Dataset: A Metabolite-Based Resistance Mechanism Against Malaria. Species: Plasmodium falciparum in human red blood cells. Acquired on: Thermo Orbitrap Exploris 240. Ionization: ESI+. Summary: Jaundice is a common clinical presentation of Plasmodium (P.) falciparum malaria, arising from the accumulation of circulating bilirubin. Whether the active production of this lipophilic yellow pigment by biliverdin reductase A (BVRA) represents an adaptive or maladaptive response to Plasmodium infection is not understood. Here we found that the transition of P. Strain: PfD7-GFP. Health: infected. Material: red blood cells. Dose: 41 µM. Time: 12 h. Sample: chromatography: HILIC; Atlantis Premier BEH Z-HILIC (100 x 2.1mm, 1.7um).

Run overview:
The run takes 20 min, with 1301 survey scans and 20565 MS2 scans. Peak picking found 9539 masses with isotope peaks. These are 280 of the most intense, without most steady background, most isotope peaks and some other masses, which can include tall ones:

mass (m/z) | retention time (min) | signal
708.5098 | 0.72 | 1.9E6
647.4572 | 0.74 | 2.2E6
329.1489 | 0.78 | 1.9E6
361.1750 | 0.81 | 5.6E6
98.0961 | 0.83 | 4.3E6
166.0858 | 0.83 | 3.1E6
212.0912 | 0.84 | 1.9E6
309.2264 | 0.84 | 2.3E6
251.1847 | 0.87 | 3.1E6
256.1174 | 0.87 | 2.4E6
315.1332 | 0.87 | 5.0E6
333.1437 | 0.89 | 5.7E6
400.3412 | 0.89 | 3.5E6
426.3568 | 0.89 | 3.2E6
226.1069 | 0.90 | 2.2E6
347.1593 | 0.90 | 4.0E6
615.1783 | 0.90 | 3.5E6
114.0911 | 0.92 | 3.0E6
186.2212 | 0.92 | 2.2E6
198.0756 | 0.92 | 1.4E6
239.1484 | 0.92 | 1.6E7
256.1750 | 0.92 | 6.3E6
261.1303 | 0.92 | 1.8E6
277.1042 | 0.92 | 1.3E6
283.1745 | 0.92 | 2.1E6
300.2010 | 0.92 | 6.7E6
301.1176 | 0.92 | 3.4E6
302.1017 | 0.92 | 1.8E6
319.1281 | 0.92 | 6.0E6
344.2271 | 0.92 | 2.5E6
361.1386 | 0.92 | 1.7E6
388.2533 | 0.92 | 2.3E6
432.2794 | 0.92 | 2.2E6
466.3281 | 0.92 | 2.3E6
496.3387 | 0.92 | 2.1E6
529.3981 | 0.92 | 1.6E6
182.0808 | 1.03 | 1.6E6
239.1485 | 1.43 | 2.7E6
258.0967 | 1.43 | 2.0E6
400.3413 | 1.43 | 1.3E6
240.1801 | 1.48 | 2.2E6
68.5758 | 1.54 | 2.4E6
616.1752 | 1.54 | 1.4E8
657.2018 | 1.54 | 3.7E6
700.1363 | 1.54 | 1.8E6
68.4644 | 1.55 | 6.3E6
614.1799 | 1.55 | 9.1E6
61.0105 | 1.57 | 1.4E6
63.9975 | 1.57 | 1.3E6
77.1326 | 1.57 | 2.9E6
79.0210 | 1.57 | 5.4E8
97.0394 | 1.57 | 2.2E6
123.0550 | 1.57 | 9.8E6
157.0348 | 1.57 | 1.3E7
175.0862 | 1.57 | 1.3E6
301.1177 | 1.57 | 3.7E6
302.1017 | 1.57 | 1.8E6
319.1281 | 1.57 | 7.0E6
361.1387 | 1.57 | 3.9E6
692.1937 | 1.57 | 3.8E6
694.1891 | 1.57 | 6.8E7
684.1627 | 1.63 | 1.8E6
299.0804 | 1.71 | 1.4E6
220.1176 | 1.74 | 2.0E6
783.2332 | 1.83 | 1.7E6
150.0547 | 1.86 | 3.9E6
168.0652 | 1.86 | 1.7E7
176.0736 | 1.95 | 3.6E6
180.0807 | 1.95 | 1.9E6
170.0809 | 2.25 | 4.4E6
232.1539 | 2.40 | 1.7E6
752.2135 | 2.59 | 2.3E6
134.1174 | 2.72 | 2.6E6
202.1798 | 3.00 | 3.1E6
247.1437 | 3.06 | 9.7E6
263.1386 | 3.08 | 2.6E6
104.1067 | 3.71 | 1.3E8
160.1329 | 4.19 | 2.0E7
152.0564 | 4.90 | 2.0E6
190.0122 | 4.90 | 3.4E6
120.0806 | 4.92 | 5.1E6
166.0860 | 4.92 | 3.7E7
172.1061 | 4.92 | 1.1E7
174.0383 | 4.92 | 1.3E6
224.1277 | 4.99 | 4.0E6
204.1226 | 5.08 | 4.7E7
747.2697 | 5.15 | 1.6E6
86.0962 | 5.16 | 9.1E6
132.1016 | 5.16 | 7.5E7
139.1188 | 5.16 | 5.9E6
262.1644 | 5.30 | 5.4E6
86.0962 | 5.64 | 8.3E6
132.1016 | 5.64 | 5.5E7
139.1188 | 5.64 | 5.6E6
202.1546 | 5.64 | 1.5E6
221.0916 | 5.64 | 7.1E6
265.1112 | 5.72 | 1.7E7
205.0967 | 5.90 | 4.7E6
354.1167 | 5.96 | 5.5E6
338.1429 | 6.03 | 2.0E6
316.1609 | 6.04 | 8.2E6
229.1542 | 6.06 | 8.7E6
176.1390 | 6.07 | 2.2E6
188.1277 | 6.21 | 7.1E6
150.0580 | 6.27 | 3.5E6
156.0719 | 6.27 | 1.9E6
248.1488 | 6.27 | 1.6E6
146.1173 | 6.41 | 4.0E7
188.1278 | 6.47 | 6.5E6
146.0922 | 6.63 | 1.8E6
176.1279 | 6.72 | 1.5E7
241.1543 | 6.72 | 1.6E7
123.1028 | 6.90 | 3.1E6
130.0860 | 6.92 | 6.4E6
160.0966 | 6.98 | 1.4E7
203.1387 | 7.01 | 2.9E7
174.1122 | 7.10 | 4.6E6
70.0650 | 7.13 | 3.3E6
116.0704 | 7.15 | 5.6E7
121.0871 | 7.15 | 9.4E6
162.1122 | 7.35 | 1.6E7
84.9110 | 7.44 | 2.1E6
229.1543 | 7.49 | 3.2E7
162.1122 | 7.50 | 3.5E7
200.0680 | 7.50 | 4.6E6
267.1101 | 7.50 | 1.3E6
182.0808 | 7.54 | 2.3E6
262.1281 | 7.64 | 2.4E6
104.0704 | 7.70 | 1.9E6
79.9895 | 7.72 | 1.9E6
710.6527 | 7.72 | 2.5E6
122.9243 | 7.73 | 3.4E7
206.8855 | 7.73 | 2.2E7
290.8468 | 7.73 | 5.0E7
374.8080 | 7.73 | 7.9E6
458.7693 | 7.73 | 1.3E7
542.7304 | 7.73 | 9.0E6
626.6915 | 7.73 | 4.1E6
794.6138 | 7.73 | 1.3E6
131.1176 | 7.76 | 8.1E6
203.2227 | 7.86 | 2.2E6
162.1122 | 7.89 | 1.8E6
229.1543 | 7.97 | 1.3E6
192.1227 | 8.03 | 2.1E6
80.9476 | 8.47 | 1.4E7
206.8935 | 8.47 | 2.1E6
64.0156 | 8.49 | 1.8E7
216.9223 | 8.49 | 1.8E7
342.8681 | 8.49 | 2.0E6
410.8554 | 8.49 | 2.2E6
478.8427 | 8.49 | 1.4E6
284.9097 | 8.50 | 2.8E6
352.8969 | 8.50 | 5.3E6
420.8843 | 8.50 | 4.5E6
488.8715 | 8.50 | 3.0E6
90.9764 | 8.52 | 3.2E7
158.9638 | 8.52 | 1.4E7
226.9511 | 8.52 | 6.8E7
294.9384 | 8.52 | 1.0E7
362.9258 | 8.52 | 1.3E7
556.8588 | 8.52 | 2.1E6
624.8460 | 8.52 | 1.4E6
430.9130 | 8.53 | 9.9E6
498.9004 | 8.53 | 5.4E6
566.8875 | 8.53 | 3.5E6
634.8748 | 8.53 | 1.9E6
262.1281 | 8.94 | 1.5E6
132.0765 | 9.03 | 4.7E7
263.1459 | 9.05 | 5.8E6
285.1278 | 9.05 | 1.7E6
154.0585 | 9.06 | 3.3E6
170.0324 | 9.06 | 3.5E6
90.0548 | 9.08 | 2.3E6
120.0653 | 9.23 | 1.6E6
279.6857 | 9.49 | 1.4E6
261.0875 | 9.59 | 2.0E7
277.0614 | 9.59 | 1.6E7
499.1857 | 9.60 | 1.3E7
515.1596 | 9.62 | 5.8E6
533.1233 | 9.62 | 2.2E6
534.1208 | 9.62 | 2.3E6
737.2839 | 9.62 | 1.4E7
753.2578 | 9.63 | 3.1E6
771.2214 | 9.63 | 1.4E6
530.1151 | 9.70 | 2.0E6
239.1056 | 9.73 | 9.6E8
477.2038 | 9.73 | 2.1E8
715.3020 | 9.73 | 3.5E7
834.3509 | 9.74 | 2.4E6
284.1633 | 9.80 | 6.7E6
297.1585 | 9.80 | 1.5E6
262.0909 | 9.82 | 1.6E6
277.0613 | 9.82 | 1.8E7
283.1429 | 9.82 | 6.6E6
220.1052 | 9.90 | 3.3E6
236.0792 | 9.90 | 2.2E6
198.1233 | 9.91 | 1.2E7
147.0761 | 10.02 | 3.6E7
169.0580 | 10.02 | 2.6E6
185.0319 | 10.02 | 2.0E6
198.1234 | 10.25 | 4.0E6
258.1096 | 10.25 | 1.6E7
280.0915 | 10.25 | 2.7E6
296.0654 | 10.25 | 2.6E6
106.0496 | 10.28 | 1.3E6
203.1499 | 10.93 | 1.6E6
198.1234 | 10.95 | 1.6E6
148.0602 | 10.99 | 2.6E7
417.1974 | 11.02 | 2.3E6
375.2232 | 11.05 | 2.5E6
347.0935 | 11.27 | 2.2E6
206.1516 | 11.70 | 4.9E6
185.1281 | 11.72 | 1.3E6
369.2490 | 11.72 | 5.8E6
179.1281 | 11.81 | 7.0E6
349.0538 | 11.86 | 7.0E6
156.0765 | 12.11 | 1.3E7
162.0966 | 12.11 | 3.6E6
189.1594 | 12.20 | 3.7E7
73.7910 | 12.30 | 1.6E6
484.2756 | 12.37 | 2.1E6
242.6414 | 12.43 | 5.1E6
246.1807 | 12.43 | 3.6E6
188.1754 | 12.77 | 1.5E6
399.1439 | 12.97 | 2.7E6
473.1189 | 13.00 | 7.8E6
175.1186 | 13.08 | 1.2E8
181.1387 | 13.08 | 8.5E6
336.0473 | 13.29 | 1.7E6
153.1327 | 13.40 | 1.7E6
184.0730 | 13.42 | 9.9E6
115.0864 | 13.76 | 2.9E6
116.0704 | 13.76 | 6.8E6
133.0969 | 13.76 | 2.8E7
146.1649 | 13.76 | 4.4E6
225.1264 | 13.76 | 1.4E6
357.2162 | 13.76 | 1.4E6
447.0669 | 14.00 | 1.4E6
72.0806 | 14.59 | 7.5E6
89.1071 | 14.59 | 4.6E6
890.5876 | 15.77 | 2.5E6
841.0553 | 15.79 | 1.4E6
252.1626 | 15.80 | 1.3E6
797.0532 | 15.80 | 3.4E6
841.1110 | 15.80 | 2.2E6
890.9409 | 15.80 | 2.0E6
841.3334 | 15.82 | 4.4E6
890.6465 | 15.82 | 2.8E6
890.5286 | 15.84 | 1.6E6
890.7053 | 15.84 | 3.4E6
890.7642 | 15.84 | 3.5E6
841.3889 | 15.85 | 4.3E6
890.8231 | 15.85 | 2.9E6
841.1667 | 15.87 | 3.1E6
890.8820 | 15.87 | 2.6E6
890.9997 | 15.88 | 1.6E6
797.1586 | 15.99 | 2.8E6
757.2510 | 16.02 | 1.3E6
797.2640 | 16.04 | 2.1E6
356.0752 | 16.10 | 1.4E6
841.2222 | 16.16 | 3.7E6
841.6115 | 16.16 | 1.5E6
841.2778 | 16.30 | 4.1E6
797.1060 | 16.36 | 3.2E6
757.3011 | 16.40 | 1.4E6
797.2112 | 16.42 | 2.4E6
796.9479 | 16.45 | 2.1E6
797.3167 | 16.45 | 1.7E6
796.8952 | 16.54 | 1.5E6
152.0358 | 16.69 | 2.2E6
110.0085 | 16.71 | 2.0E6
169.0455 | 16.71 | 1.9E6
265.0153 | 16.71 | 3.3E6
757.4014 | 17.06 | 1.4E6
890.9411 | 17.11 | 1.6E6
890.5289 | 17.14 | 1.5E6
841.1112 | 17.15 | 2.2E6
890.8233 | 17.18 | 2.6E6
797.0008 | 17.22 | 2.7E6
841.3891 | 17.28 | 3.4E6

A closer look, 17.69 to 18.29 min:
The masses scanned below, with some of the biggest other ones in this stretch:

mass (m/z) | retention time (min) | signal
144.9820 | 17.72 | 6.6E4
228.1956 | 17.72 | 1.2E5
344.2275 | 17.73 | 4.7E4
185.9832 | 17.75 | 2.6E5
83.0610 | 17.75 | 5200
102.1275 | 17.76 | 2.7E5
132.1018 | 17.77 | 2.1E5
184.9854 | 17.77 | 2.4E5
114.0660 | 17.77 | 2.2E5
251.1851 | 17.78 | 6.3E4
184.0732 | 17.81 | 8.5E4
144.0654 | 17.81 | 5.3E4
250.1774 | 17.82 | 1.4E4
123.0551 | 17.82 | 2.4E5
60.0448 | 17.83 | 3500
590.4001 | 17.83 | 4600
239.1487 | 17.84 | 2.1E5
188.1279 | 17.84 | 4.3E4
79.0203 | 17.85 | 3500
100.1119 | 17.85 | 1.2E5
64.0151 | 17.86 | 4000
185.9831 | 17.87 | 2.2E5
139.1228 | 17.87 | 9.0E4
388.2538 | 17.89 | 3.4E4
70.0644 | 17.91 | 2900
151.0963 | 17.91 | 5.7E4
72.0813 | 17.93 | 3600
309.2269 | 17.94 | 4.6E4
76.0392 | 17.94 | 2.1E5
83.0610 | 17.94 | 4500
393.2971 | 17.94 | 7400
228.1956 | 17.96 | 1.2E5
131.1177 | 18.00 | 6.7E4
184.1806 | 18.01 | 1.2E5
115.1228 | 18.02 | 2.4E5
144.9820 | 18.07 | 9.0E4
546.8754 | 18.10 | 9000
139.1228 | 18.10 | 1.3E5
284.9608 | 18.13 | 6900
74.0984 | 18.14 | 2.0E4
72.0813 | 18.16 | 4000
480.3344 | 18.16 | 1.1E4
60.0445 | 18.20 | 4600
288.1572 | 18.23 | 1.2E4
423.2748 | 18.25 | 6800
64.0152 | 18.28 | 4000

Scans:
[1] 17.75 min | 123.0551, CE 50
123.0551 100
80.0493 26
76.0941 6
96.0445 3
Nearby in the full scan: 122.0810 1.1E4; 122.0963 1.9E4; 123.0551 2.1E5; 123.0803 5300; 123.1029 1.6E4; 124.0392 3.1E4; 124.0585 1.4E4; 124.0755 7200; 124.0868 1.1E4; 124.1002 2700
Losses from the precursor: HCN to 96.0445, HNCO to 80.0493. [M+H]+ of C6H6N2O; best candidate, uncertain: Nicotinamide, NC(=O)c1cccnc1.
Structure candidates for C6H6N2O [M+H]+, most likely first:
  Nicotinamide, NC(=O)c1cccnc1: 0.51
  Isonicotinamide, NC(=O)c1ccncc1: 0.14
  something else: 0.35

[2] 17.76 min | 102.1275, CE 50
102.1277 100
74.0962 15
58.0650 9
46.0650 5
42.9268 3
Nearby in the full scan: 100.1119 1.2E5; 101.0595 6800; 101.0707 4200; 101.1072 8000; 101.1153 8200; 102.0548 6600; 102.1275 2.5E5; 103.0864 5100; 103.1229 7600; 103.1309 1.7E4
Losses from the precursor: C2H4 to 74.0962, C4H8 to 46.0650. [M+H]+ of C6H15N, probably Triethylamine, CCN(CC)CC. Likely class: Organonitrogen compounds.
Structure candidates for C6H15N [M+H]+, most likely first:
  Triethylamine, CCN(CC)CC: 0.71
  something else: 0.29

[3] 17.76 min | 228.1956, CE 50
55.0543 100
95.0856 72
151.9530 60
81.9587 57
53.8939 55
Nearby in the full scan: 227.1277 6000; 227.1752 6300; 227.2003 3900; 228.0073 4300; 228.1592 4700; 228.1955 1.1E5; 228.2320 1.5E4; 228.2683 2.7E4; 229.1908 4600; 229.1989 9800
Tentative composition C13H26NO2+.

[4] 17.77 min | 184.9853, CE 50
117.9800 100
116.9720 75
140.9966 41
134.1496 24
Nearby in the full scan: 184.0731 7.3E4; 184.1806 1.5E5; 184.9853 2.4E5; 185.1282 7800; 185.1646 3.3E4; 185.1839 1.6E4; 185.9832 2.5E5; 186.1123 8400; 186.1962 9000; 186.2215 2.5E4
Likely inorganic or metal-containing ion.

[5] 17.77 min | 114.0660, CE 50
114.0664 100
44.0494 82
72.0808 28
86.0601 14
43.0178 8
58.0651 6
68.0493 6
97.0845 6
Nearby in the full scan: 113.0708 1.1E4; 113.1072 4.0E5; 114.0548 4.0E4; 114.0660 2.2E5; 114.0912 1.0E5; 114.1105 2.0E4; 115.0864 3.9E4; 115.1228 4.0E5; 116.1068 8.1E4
[M+H]+ of C4H7N3O, probably Creatinine, CN1CC(=O)NC1=N. Likely class: Carboxylic acids and derivatives.
Structure candidates for C4H7N3O [M+H]+, most likely first:
  Creatinine, CN1CC(=O)NC1=N: 0.86
  something else: 0.14

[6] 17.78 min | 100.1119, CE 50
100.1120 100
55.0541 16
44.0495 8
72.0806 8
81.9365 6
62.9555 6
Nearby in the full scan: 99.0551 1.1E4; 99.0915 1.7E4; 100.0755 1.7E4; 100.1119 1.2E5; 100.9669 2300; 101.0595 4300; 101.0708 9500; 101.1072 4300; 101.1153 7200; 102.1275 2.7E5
Losses from the precursor: C2H4 to 72.0806, C2H7N to 55.0541, C4H8 to 44.0495. Likely formula C6H13N ([M+H]+, ion C6H14N+).
Structure candidates for C6H13N [M+H]+, most likely first:
  Hexamethyleneimine, C1CCCNCC1: 0.24
  something else: 0.76

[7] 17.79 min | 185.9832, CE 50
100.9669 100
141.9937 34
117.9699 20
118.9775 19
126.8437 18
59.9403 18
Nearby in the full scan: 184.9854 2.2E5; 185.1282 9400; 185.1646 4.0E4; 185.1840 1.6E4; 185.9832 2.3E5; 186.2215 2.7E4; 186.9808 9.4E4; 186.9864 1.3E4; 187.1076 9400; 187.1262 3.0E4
Likely inorganic or metal-containing ion.

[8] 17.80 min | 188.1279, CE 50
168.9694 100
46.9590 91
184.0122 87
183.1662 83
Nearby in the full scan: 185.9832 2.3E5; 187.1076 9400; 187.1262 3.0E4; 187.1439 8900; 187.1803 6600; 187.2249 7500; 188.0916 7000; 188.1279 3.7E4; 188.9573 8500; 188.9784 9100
Tentative composition C9H18NO3+. Some main peaks are unassigned, so the spectrum may be mixed.

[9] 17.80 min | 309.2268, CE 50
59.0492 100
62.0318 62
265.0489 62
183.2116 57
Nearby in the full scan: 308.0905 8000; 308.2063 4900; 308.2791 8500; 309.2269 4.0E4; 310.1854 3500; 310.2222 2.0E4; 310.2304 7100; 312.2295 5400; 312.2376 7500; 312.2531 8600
Tentative composition C15H33O6+. This scan alone may not settle the call.

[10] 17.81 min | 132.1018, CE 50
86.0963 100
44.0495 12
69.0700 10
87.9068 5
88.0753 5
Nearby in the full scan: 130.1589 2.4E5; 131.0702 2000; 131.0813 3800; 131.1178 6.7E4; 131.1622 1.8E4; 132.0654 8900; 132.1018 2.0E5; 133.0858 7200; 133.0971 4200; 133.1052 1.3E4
Losses from the precursor: CH2O2 to 86.0963. [M+H]+ of C6H13NO2; probably Leucine, CC(C)CC(N)C(=O)O or a near isomer. Likely class: Carboxylic acids and derivatives.

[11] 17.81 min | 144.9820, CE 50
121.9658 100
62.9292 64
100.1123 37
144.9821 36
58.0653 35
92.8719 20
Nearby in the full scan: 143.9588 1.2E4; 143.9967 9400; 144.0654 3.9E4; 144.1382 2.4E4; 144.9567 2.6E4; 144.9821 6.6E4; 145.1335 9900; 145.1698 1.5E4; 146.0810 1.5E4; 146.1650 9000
Likely inorganic or metal-containing ion.

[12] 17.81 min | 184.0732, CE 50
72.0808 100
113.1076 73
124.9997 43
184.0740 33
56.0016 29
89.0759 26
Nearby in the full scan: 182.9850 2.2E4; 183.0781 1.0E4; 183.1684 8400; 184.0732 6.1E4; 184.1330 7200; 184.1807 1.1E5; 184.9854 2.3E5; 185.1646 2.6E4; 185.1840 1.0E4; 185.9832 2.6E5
Losses from the precursor: C3H9N to 124.9997. Tentative composition C5H15NO4P+. Likely class: Organic phosphoric acids and derivatives. The spectrum may be mixed.

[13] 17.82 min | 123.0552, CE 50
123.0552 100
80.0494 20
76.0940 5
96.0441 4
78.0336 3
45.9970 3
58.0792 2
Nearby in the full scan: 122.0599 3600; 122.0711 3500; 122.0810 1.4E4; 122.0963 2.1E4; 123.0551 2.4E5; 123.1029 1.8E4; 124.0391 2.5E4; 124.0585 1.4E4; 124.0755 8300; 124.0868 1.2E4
Losses from the precursor: HCN to 96.0441, HNCO to 80.0494, CH3NO to 78.0336. Fragment formulas: 96.0441 C5H6NO+, 80.0494 C5H6N+. [M+H]+ of C6H6N2O; probably Nicotinamide, NC(=O)c1cccnc1 or a near isomer.
Structure candidates for C6H6N2O [M+H]+, most likely first:
  Nicotinamide, NC(=O)c1cccnc1: 0.45
  something else: 0.55

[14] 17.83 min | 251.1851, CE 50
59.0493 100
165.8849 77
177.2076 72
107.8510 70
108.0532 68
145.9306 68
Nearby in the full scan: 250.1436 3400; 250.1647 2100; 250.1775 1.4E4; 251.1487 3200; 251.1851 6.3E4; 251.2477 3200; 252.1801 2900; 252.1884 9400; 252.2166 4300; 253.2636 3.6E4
The ion is C12H27O5+. This scan alone may not settle the call. Some main peaks are unassigned, so the spectrum may be mixed.

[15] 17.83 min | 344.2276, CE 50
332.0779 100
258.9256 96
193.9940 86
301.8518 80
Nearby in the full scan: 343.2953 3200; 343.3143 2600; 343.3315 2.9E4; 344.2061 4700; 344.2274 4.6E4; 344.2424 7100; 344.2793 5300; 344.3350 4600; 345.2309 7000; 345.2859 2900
Tentative composition C14H34NO8+. This scan alone may not settle the call. Some main peaks are unassigned, so the spectrum may be mixed.

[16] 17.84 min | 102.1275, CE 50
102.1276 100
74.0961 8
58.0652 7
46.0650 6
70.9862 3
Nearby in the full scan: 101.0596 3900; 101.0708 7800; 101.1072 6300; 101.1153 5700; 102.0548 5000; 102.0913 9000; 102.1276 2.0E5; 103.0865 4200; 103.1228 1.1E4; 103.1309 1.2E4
Losses from the precursor: C2H4 to 74.0961, C4H8 to 46.0650. Assigned ions: 74.0961 C4H12N+, 58.0652 C3H8N+, 46.0650 C2H8N+. [M+H]+ of C6H15N, probably Triethylamine, CCN(CC)CC. Likely class: Organonitrogen compounds.
Structure candidates for C6H15N [M+H]+, most likely first:
  Triethylamine, CCN(CC)CC: 0.71
  something else: 0.29

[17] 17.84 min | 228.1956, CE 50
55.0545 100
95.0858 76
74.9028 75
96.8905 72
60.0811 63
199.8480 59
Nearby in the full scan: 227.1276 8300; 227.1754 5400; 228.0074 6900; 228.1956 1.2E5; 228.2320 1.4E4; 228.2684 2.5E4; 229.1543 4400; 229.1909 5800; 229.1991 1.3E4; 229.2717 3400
Assigned product ions: 95.0858 C7H11+, 60.0811 C3H10N+, 55.0545 C4H7+. Tentative composition C13H26NO2+.

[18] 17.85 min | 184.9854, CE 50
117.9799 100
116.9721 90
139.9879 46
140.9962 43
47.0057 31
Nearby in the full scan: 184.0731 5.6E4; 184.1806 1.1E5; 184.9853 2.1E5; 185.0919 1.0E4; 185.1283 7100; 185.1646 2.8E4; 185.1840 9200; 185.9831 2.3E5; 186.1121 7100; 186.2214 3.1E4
Likely inorganic or metal-containing ion. This scan alone may not settle the call.

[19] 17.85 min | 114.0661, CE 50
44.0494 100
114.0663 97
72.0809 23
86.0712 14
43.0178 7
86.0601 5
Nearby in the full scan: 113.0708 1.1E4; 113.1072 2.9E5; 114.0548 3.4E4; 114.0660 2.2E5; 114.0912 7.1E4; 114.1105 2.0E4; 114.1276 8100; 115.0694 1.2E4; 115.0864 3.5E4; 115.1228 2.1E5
Losses from the precursor: CO to 86.0712. [M+H]+ of C4H7N3O, probably Creatinine, CN1CC(=O)NC1=N. Likely class: Carboxylic acids and derivatives.
Structure candidates for C4H7N3O [M+H]+, most likely first:
  Creatinine, CN1CC(=O)NC1=N: 0.87
  something else: 0.13

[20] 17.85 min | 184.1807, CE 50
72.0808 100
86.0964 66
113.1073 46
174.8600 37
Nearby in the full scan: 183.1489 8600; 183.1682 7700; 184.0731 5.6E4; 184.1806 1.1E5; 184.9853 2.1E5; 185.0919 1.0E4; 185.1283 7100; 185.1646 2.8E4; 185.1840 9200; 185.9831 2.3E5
Likely formula C10H21N3 ([M+H]+, ion C10H22N3+).

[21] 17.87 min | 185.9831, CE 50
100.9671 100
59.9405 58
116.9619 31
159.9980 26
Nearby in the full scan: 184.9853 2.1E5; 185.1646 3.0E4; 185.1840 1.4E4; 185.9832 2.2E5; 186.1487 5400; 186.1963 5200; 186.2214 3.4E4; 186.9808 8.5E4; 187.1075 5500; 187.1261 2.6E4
Likely inorganic or metal-containing ion.

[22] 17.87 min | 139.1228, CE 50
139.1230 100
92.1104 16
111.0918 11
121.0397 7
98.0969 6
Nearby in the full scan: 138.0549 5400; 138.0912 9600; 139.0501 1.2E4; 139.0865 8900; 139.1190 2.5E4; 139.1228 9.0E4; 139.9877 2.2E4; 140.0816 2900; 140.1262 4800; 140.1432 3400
Losses from the precursor: C2H4 to 111.0918. The ion is C8H15N2+.

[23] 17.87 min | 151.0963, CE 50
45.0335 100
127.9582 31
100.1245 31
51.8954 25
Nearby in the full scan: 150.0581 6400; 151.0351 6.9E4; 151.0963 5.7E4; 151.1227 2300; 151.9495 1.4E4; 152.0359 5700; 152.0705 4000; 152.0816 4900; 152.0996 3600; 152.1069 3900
Likely formula C6H14O4 ([M+H]+, ion C6H15O4+). The spectrum may be mixed.
Structure candidates for C6H14O4 [M+H]+, most likely first:
  Triethylene glycol, OCCOCCOCCO: 0.35
  2,4-dimethoxybutane-1,3-diol, COCC(O)C(CO)OC: 0.03
  something else: 0.62

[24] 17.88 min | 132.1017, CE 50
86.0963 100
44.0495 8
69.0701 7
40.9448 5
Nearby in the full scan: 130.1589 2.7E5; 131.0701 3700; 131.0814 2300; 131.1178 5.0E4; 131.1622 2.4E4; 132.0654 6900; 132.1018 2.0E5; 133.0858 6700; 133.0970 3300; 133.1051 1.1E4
Losses from the precursor: CH2O2 to 86.0963. Assigned ions: 86.0963 C5H12N+, 69.0701 C5H9+, 44.0495 C2H6N+. [M+H]+ of C6H13NO2; probably Leucine, CC(C)CC(N)C(=O)O or a near isomer. Likely class: Carboxylic acids and derivatives.

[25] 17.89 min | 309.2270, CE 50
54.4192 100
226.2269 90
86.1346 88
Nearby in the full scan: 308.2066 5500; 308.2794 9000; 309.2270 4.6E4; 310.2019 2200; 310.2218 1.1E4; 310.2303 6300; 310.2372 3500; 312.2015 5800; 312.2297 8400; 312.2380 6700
Tentative composition C15H33O6+. This scan alone may not settle the call. Some main peaks are unassigned, so the spectrum may be mixed.

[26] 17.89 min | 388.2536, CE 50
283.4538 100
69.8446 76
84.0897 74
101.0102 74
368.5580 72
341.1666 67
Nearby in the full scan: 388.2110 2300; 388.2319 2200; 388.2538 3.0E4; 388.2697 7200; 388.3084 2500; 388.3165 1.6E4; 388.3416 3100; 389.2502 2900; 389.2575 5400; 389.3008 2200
Tentative composition C16H38NO9+. This scan alone may not settle the call. Some main peaks are unassigned, so the spectrum may be mixed. The spectrum may be mixed.

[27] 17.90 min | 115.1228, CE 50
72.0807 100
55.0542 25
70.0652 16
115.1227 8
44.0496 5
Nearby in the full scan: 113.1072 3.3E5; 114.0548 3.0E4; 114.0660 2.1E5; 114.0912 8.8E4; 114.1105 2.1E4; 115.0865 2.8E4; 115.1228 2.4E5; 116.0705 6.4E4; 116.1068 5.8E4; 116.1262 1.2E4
Losses from the precursor: C2H7N to 70.0652. Likely formula C6H14N2 ([M+H]+, ion C6H15N2+).
Structure candidates for C6H14N2 [M+H]+, most likely first:
  2,4,5-trimethylimidazolidine, CC1NC(C)C(C)N1: 0.05
  2-methyl-1,3-diazepane, CC1NCCCCN1: 0.04
  N'-ethenylbutane-1,4-diamine, C=CNCCCCN: 0.04
  2-(aziridin-1-yl)-2-methylpropan-1-amine, CC(C)(CN)N1CC1: 0.03
  something else: 0.84

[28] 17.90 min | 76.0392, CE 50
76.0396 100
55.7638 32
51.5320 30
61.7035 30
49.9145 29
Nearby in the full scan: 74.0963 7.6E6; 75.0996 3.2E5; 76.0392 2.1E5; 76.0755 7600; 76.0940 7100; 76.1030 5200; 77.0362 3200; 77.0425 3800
Tentative composition C2H6NO2+. This scan alone may not settle the call. Some main peaks are unassigned, so the spectrum may be mixed.

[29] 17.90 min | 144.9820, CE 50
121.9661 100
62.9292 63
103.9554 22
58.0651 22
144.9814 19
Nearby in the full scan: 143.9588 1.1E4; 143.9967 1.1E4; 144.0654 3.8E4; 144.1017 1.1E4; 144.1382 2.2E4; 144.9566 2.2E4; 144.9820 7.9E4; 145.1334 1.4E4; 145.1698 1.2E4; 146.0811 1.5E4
Likely inorganic or metal-containing ion.

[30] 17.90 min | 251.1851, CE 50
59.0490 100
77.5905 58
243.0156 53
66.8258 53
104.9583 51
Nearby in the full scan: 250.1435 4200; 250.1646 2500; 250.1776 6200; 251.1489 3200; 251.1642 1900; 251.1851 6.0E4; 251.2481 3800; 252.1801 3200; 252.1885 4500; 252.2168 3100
The ion is C12H27O5+. This scan alone may not settle the call. Some main peaks are unassigned, so the spectrum may be mixed.

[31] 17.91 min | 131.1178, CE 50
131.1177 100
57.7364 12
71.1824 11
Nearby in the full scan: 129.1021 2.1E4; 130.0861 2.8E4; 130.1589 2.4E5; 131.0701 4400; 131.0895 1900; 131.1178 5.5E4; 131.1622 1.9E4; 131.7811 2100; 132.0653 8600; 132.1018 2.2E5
The ion is C6H15N2O+. This scan alone may not settle the call.

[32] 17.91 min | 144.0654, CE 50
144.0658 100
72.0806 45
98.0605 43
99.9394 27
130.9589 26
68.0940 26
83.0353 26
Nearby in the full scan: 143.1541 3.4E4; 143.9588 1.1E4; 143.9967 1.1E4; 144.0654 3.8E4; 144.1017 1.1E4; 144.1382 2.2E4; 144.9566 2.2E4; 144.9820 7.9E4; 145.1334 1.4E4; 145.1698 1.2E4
Losses from the precursor: CH2O2 to 98.0605. Likely formula C6H9NO3 ([M+H]+, ion C6H10NO3+). The spectrum may be mixed.

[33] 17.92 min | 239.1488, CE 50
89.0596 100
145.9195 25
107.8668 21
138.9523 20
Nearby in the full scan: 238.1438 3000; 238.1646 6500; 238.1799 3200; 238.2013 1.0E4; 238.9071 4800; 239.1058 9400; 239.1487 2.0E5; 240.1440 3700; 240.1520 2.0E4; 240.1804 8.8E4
The ion is C10H23O6+. This scan alone may not settle the call.
Structure candidates for C10H22O6 [M+H]+, most likely first:
  pentaethylene glycol, OCCOCCOCCOCCOCCO: 0.42
  something else: 0.58

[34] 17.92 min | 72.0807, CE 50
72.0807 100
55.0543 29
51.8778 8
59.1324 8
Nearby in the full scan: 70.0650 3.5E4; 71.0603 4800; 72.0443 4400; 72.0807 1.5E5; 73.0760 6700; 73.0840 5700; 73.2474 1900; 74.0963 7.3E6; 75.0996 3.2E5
Losses from the precursor: NH3 to 55.0543. The ion is C4H10N+. This scan alone may not settle the call.

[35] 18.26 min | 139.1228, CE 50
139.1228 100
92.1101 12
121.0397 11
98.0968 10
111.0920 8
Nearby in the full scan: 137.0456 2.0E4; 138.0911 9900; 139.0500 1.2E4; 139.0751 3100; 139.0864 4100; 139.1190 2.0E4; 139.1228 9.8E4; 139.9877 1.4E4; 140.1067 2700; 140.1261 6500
Losses from the precursor: C2H4 to 111.0920. Fragments: 111.0920 C6H11N2+, 98.0968 C6H12N+. The ion is C8H15N2+.

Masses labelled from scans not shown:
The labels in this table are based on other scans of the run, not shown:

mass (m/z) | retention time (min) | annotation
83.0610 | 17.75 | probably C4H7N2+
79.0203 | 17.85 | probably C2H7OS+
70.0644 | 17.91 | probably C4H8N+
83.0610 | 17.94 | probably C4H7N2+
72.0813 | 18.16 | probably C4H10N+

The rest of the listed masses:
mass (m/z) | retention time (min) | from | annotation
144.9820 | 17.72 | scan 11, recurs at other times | probably an inorganic or metal-containing ion (perhaps background, or a peak's tail)
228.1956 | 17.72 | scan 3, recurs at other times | tentatively C13H26NO2+ (perhaps background, or a peak's tail)
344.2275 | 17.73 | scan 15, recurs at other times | tentatively C14H34NO8+ (the spectrum may be mixed) (perhaps background, or a peak's tail)
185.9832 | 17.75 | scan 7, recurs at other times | probably an inorganic or metal-containing ion (perhaps background, or a peak's tail)
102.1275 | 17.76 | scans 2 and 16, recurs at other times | likely Triethylamine, C6H15N [M+H]+, usually a lab contaminant (perhaps background, or a peak's tail)
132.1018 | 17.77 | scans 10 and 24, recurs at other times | likely Leucine or an isomer, C6H13NO2 [M+H]+ (perhaps background, or a peak's tail)
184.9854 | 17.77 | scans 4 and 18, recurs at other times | probably an inorganic or metal-containing ion (perhaps background, or a peak's tail)
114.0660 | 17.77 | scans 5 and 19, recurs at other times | likely Creatinine, C4H7N3O [M+H]+ (perhaps background, or a peak's tail)
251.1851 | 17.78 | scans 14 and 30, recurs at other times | probably C12H27O5+ (the spectrum may be mixed) (perhaps background, or a peak's tail)
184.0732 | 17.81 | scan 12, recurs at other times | tentatively C5H15NO4P+ (the spectrum may be mixed) (perhaps background, or a peak's tail)
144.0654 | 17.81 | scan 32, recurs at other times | probably C6H9NO3 [M+H]+ (the spectrum may be mixed) (perhaps background, or a peak's tail)
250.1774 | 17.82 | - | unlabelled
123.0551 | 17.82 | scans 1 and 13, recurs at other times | likely Nicotinamide or an isomer, C6H6N2O [M+H]+ (perhaps background, or a peak's tail)
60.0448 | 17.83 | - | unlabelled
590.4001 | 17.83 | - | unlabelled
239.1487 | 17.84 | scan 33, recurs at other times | probably C10H23O6+ (perhaps background, or a peak's tail)
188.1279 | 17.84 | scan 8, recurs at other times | tentatively C9H18NO3+ (the spectrum may be mixed) (perhaps background, or a peak's tail)
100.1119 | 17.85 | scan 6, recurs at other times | probably C6H13N [M+H]+ (perhaps background, or a peak's tail)
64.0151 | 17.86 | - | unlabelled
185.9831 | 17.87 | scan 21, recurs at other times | probably an inorganic or metal-containing ion (perhaps background, or a peak's tail)
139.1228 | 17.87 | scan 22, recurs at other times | probably C8H15N2+ (perhaps background, or a peak's tail)
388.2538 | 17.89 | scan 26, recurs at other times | tentatively C16H38NO9+ (the spectrum may be mixed) (perhaps background, or a peak's tail)
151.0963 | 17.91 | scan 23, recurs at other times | probably C6H14O4 [M+H]+ (the spectrum may be mixed) (perhaps background, or a peak's tail)
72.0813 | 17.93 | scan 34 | probably C4H10N+
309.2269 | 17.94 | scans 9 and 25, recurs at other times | tentatively C15H33O6+ (perhaps background, or a peak's tail)
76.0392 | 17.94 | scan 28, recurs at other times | tentatively C2H6NO2+ (the spectrum may be mixed) (perhaps background, or a peak's tail)
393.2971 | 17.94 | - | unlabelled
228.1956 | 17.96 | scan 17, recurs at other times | tentatively C13H26NO2+ (perhaps background, or a peak's tail)
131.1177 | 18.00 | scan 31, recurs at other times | probably C6H15N2O+ (perhaps background, or a peak's tail)
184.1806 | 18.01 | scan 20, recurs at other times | probably C10H21N3 [M+H]+ (perhaps background, or a peak's tail)
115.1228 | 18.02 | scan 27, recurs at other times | probably C6H14N2 [M+H]+ (perhaps background, or a peak's tail)
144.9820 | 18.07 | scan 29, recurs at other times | probably an inorganic or metal-containing ion (perhaps background, or a peak's tail)
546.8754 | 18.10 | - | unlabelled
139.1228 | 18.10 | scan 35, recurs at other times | probably C8H15N2+ (perhaps background, or a peak's tail)
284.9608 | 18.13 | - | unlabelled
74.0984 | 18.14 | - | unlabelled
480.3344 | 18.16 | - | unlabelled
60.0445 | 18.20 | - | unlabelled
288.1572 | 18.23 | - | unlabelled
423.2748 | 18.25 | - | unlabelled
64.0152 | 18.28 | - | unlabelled